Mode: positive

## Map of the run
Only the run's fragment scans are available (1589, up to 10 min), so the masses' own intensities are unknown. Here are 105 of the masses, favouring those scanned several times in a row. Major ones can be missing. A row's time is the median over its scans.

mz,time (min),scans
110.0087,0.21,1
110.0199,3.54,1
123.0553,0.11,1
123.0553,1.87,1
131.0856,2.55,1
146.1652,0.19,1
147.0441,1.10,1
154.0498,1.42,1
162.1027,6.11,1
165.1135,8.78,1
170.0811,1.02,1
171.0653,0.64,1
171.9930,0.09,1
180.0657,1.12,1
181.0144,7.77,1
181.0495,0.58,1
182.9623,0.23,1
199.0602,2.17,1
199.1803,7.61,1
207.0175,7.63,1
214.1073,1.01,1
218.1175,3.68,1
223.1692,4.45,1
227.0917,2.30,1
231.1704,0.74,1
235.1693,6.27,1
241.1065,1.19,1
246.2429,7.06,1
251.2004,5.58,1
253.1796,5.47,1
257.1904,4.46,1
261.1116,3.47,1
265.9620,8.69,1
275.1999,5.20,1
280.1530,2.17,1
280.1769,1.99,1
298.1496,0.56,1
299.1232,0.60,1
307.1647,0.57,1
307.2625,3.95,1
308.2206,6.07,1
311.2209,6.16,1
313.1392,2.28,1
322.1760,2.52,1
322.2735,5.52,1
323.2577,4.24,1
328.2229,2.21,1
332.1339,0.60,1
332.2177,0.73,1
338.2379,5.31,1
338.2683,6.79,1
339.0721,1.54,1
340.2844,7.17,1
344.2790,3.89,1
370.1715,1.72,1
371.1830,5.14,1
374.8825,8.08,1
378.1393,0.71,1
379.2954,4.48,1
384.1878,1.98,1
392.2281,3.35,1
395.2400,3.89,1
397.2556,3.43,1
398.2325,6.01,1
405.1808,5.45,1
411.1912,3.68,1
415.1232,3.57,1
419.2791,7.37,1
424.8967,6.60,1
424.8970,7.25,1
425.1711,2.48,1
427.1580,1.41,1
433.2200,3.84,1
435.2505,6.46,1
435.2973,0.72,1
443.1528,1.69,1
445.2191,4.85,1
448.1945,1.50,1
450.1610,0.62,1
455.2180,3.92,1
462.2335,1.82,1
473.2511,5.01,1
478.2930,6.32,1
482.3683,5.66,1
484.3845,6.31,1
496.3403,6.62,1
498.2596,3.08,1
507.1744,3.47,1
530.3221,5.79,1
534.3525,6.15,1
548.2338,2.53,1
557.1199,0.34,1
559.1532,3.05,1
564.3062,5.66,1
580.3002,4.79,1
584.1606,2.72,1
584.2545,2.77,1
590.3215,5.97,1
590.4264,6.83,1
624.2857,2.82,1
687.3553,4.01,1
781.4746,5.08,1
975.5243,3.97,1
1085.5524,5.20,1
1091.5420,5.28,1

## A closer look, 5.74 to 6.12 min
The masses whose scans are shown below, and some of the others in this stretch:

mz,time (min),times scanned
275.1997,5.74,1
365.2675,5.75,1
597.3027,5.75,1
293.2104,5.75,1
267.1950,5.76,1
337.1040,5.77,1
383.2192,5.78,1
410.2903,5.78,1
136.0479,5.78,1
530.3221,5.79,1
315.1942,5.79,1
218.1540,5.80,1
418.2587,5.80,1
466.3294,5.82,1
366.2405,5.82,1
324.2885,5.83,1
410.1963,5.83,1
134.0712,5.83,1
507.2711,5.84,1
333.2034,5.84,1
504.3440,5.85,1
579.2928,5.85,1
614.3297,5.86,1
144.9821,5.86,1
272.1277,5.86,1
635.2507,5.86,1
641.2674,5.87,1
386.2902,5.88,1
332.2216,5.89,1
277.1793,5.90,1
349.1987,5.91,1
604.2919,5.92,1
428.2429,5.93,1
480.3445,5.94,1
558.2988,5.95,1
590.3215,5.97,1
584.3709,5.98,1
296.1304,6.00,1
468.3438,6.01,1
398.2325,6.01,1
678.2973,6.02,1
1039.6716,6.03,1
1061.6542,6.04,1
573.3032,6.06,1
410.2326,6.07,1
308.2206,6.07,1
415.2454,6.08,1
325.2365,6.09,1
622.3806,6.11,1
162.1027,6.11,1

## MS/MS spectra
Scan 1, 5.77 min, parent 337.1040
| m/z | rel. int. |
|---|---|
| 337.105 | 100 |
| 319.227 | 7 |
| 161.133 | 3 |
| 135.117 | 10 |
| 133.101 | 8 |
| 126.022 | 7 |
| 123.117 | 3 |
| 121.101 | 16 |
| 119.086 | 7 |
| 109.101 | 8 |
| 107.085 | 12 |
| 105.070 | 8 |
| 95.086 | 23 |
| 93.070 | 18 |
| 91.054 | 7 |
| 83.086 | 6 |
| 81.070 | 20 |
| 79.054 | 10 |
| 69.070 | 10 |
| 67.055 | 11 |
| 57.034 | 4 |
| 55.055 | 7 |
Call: Ion C18H18NaO5+, likely [M+Na]+ of C18H18O5; structure open. Estimated probability 0.77.

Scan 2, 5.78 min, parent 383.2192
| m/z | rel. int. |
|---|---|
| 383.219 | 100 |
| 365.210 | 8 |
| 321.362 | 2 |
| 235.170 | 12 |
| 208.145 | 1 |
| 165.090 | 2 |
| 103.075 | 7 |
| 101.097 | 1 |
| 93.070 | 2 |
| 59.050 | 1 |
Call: Mass differences fit H2O to 365.210. Best ion formula, uncertain: C22H32NaO4+. Estimated probability 0.68.

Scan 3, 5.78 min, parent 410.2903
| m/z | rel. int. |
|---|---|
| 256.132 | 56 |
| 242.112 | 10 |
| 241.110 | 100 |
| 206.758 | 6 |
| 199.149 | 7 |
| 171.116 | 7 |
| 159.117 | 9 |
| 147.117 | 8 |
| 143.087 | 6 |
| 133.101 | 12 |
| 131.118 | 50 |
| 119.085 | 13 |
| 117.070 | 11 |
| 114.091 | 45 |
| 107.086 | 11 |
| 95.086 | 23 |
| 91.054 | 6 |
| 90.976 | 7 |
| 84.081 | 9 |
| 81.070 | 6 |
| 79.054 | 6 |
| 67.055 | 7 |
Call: Best ion formula, uncertain: C23H40NO5+.

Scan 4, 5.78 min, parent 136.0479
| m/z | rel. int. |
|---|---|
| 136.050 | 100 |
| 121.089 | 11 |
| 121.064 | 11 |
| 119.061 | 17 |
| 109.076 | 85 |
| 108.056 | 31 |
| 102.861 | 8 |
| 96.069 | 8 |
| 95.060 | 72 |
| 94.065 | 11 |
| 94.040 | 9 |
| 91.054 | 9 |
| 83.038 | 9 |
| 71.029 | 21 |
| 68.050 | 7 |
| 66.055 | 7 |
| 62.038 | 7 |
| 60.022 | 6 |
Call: Ion formula C4H7N3NaO+; adduct and structure open. This ion alone may not settle the call.

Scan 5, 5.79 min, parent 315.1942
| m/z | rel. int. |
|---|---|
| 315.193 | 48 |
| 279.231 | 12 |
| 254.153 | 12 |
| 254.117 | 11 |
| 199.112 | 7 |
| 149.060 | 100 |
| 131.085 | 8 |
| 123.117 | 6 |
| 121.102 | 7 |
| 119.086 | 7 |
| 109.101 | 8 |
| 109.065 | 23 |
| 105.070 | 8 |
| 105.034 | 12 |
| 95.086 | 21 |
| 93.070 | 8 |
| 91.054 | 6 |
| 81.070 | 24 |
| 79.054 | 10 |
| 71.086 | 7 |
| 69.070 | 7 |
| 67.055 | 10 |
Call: Best ion formula, uncertain: C18H28NaO3+. This ion alone may not settle the call. Estimated probability 0.71.

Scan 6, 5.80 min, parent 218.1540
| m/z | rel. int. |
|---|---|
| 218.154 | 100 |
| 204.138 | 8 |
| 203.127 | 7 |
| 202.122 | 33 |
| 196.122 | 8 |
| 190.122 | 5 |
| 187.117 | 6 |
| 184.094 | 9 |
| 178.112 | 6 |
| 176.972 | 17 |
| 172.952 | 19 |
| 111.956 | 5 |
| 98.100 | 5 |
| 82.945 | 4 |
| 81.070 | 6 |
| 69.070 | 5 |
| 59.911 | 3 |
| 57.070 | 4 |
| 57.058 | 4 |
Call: Mass differences fit C2H4 to 190.122. Best ion formula, uncertain: C14H20NO+.

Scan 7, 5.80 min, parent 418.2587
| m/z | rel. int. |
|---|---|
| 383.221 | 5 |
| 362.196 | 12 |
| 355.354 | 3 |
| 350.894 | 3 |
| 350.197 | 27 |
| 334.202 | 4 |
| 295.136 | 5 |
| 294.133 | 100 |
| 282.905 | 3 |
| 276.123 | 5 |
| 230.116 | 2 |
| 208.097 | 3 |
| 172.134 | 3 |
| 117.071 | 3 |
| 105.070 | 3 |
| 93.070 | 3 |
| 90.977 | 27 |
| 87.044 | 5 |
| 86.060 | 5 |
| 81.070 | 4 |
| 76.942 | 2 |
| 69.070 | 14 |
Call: Mass differences fit C4H8 to 362.196, C5H8 to 350.197. Low-mass fragments fit 87.044 C4H7O2+, 69.070 C5H9+. Ranked ion formulas (unconfirmed): C24H36NO5+ 0.61.

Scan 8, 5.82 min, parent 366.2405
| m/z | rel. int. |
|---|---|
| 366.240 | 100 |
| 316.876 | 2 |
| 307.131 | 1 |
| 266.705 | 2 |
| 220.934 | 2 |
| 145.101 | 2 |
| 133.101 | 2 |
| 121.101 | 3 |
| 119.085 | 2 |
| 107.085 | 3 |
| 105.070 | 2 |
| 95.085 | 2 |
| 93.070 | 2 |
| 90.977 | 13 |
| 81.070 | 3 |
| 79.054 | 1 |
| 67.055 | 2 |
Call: Low-mass fragments fit 133.101 C10H13+, 121.101 C9H13+, 107.085 C8H11+, 93.070 C7H9+, 81.070 C6H9+.

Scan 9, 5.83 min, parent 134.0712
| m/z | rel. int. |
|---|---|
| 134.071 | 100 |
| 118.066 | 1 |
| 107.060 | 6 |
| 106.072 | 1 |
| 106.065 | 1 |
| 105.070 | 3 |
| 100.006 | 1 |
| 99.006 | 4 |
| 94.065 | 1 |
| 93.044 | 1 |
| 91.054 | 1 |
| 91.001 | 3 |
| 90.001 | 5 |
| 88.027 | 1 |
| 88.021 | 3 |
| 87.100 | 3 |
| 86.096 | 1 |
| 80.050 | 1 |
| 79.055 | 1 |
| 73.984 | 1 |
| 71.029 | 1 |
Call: Mass differences fit HCN to 107.060. Ion C7H8N3+, likely [M+H]+ of C7H7N3; structure open.

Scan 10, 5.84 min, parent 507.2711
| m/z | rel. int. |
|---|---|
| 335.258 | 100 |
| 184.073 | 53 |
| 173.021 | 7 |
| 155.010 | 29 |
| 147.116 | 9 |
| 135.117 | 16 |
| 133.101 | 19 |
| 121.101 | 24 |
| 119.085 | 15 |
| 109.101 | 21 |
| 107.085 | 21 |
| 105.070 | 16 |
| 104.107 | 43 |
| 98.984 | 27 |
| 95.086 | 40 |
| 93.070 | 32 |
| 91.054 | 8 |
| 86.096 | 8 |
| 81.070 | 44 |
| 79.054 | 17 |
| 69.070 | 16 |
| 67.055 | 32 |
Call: Low-mass fragments fit 104.107 C5H14NO+, 95.086 C7H11+, 93.070 C7H9+, 81.070 C6H9+, 67.055 C5H7+. Commonly read as 104.107 (choline), though other structures fit.

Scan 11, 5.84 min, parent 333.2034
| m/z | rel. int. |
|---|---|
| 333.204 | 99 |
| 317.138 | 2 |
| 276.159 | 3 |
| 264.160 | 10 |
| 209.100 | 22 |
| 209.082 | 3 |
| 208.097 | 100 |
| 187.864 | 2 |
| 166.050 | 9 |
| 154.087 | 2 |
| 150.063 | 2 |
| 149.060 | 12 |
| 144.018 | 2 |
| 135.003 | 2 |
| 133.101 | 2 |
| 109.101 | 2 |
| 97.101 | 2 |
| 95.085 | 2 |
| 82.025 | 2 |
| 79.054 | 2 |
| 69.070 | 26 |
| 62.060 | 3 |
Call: Best ion formula, uncertain: C18H30NaO4+. This scan alone may not settle the call.

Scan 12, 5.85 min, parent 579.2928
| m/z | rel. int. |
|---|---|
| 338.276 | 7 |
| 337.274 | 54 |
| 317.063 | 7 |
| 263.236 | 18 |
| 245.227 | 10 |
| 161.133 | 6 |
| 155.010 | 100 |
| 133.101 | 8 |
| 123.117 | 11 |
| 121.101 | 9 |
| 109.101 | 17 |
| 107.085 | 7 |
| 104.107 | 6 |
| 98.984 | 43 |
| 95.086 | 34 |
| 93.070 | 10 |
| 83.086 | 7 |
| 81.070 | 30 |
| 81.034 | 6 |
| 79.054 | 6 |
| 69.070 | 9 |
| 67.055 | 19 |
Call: Best ion formula, uncertain: C27H48O11P+. Estimated probability 0.81. Class: Glycerophospholipids.

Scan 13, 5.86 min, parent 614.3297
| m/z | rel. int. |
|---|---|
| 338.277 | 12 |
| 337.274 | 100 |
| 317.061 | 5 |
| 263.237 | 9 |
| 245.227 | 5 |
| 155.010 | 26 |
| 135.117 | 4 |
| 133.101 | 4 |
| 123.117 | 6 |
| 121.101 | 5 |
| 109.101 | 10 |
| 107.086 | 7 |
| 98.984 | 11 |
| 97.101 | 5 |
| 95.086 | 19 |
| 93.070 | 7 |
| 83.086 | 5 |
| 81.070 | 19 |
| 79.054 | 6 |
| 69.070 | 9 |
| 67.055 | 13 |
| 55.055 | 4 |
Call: A weak lead: LPI 18:2, C27H49O12P, [M+NH4]+. Estimated probability 0.58.

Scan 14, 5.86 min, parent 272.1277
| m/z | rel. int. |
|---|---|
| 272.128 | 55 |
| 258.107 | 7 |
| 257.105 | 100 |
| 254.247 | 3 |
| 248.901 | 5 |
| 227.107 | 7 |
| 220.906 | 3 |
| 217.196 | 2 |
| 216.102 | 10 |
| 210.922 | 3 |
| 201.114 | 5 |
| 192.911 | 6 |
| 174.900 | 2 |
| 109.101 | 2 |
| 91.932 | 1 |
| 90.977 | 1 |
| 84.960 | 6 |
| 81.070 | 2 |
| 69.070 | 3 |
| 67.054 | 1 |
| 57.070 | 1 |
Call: Ion C16H18NO3+, likely [M+H]+ of C16H17NO3; structure open. Estimated probability 0.84.
Possible structures for C16H17NO3 [M+H]+ (probability):
  Illudinine, COc1c2c(c(C(=O)O)c3ccncc13)CC(C)(C)C2 0.13
  not listed 0.87

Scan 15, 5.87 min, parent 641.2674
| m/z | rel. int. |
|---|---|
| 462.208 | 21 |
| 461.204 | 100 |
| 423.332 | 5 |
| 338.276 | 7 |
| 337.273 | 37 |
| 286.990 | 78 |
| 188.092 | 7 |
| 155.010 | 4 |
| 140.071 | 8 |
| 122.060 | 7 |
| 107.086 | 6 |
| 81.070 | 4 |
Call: Appears at about the same time as scan 13, and the two masses fit one molecule, C27H49O12P, as [M+NH4]+ there and [M+2Na-H]+ here. Going by this scan only: Mass differences fit C6H12O6 to 461.204. Low-mass fragments fit 107.086 C8H11+.

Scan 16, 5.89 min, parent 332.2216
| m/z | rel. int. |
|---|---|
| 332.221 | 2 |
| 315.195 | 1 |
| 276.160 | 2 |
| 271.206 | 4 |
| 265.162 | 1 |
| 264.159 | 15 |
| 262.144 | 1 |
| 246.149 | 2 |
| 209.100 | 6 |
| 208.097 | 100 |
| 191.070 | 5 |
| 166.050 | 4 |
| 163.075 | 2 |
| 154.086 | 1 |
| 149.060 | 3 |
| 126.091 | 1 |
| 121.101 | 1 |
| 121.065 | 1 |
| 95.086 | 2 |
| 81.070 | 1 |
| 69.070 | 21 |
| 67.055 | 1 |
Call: Ion formula C20H30NO3+; adduct and structure open. Estimated probability 0.99.

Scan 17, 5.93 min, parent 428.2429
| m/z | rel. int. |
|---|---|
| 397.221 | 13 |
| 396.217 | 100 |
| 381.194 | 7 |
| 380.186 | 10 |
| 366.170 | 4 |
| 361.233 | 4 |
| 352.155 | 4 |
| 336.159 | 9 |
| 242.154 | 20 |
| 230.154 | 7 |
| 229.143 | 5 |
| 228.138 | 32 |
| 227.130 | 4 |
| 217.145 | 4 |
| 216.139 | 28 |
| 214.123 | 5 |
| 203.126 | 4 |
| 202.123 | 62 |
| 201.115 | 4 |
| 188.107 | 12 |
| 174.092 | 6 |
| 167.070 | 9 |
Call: Mass differences fit CH4O to 396.217. Best ion formula, uncertain: C25H34NO5+. Estimated probability 0.79.

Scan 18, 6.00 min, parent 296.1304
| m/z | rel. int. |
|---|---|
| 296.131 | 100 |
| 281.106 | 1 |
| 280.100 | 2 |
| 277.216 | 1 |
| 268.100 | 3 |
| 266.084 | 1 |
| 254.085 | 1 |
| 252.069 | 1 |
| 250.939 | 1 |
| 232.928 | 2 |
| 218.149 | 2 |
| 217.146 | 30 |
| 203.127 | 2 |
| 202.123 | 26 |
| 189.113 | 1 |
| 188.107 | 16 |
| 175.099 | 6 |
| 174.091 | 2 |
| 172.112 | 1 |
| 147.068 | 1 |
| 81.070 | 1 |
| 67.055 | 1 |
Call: Mass differences fit C2H4 to 268.100. Ranked ion formulas (unconfirmed): C15H22NO3S+ 0.39.

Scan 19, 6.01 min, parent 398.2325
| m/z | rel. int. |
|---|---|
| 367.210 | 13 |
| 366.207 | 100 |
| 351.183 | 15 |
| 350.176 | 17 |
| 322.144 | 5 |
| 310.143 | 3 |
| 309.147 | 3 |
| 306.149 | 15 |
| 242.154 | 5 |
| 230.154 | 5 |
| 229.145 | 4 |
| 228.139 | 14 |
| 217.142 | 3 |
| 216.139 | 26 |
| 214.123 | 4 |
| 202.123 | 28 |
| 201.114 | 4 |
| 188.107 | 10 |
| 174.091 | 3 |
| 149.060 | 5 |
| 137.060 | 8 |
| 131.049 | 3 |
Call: Ion C24H32NO4+, likely [M+H]+ of C24H31NO4; structure open. Estimated probability 0.92.

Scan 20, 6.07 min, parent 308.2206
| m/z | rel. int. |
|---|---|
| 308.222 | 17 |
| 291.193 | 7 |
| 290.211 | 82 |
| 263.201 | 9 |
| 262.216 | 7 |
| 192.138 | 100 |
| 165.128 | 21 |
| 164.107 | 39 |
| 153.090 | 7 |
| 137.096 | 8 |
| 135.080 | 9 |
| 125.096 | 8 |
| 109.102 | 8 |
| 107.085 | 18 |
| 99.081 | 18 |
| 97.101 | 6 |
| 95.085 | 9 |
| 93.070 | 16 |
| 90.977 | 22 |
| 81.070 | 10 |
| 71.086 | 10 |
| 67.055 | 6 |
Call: Ion formula C18H30NO3+; adduct and structure open. Estimated probability 0.99.

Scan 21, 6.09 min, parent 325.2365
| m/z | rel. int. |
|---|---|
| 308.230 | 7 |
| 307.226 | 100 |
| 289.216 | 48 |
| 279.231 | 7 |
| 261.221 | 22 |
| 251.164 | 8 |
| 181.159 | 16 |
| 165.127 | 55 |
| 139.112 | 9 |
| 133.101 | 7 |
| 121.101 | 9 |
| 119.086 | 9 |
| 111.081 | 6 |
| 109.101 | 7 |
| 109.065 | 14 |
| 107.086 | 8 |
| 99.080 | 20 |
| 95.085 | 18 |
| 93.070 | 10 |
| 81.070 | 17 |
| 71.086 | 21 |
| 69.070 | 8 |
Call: Ion C19H33O4+, likely [M+H]+ of C19H32O4; structure open. Estimated probability 0.94.

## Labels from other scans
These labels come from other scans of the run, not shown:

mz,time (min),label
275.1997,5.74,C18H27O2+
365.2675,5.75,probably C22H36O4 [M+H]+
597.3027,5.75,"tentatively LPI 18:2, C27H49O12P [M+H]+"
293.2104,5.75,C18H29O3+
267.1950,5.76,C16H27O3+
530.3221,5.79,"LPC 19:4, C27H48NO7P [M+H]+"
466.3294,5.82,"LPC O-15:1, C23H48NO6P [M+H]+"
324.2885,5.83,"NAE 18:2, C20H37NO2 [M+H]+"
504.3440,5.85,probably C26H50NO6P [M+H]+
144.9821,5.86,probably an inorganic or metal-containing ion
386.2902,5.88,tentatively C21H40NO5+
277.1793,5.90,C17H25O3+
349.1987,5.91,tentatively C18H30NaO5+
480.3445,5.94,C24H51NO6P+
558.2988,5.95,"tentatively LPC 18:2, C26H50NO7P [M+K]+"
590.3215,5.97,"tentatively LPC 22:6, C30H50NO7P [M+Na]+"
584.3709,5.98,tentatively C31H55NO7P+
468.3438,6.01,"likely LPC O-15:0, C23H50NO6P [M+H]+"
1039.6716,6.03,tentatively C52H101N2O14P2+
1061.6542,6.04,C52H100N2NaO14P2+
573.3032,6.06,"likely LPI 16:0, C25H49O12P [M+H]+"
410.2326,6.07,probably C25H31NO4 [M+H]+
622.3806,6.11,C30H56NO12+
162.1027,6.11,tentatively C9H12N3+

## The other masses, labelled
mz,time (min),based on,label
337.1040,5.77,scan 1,probably C18H18O5 [M+Na]+
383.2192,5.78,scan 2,tentatively C22H32NaO4+
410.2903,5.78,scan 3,tentatively C23H40NO5+
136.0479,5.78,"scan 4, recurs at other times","probably C4H7N3NaO+ (perhaps background, or a peak's tail)"
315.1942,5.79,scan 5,tentatively C18H28NaO3+
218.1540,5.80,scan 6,tentatively C14H20NO+
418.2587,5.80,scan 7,not assigned
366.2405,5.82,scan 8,not assigned
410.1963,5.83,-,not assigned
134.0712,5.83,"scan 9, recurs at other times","probably C7H7N3 [M+H]+ (perhaps background, or a peak's tail)"
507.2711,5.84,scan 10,not assigned
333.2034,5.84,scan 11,tentatively C18H30NaO4+
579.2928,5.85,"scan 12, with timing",probably [M+H-H2O]+ of the molecule that gives 614.3297 (tentatively LPI 18:2)
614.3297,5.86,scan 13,"tentatively LPI 18:2, C27H49O12P [M+NH4]+"
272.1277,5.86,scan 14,probably C16H17NO3 [M+H]+
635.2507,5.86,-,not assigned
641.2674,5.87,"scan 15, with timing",probably [M+2Na-H]+ of the molecule that gives 614.3297 (tentatively LPI 18:2)
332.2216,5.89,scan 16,C20H30NO3+
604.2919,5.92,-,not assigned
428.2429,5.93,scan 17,tentatively C25H34NO5+
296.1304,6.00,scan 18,not assigned
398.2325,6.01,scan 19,probably C24H31NO4 [M+H]+
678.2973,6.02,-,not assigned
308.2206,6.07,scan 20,C18H30NO3+
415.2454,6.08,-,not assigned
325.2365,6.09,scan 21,probably C19H32O4 [M+H]+

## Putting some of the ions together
- At 5.86 min, 3 masses probably come from one molecule, tentatively LPI 18:2 (C27H49O12P): 614.3297 [M+NH4]+, 579.2928 [M+H-H2O]+ and 641.2674 [M+2Na-H]+.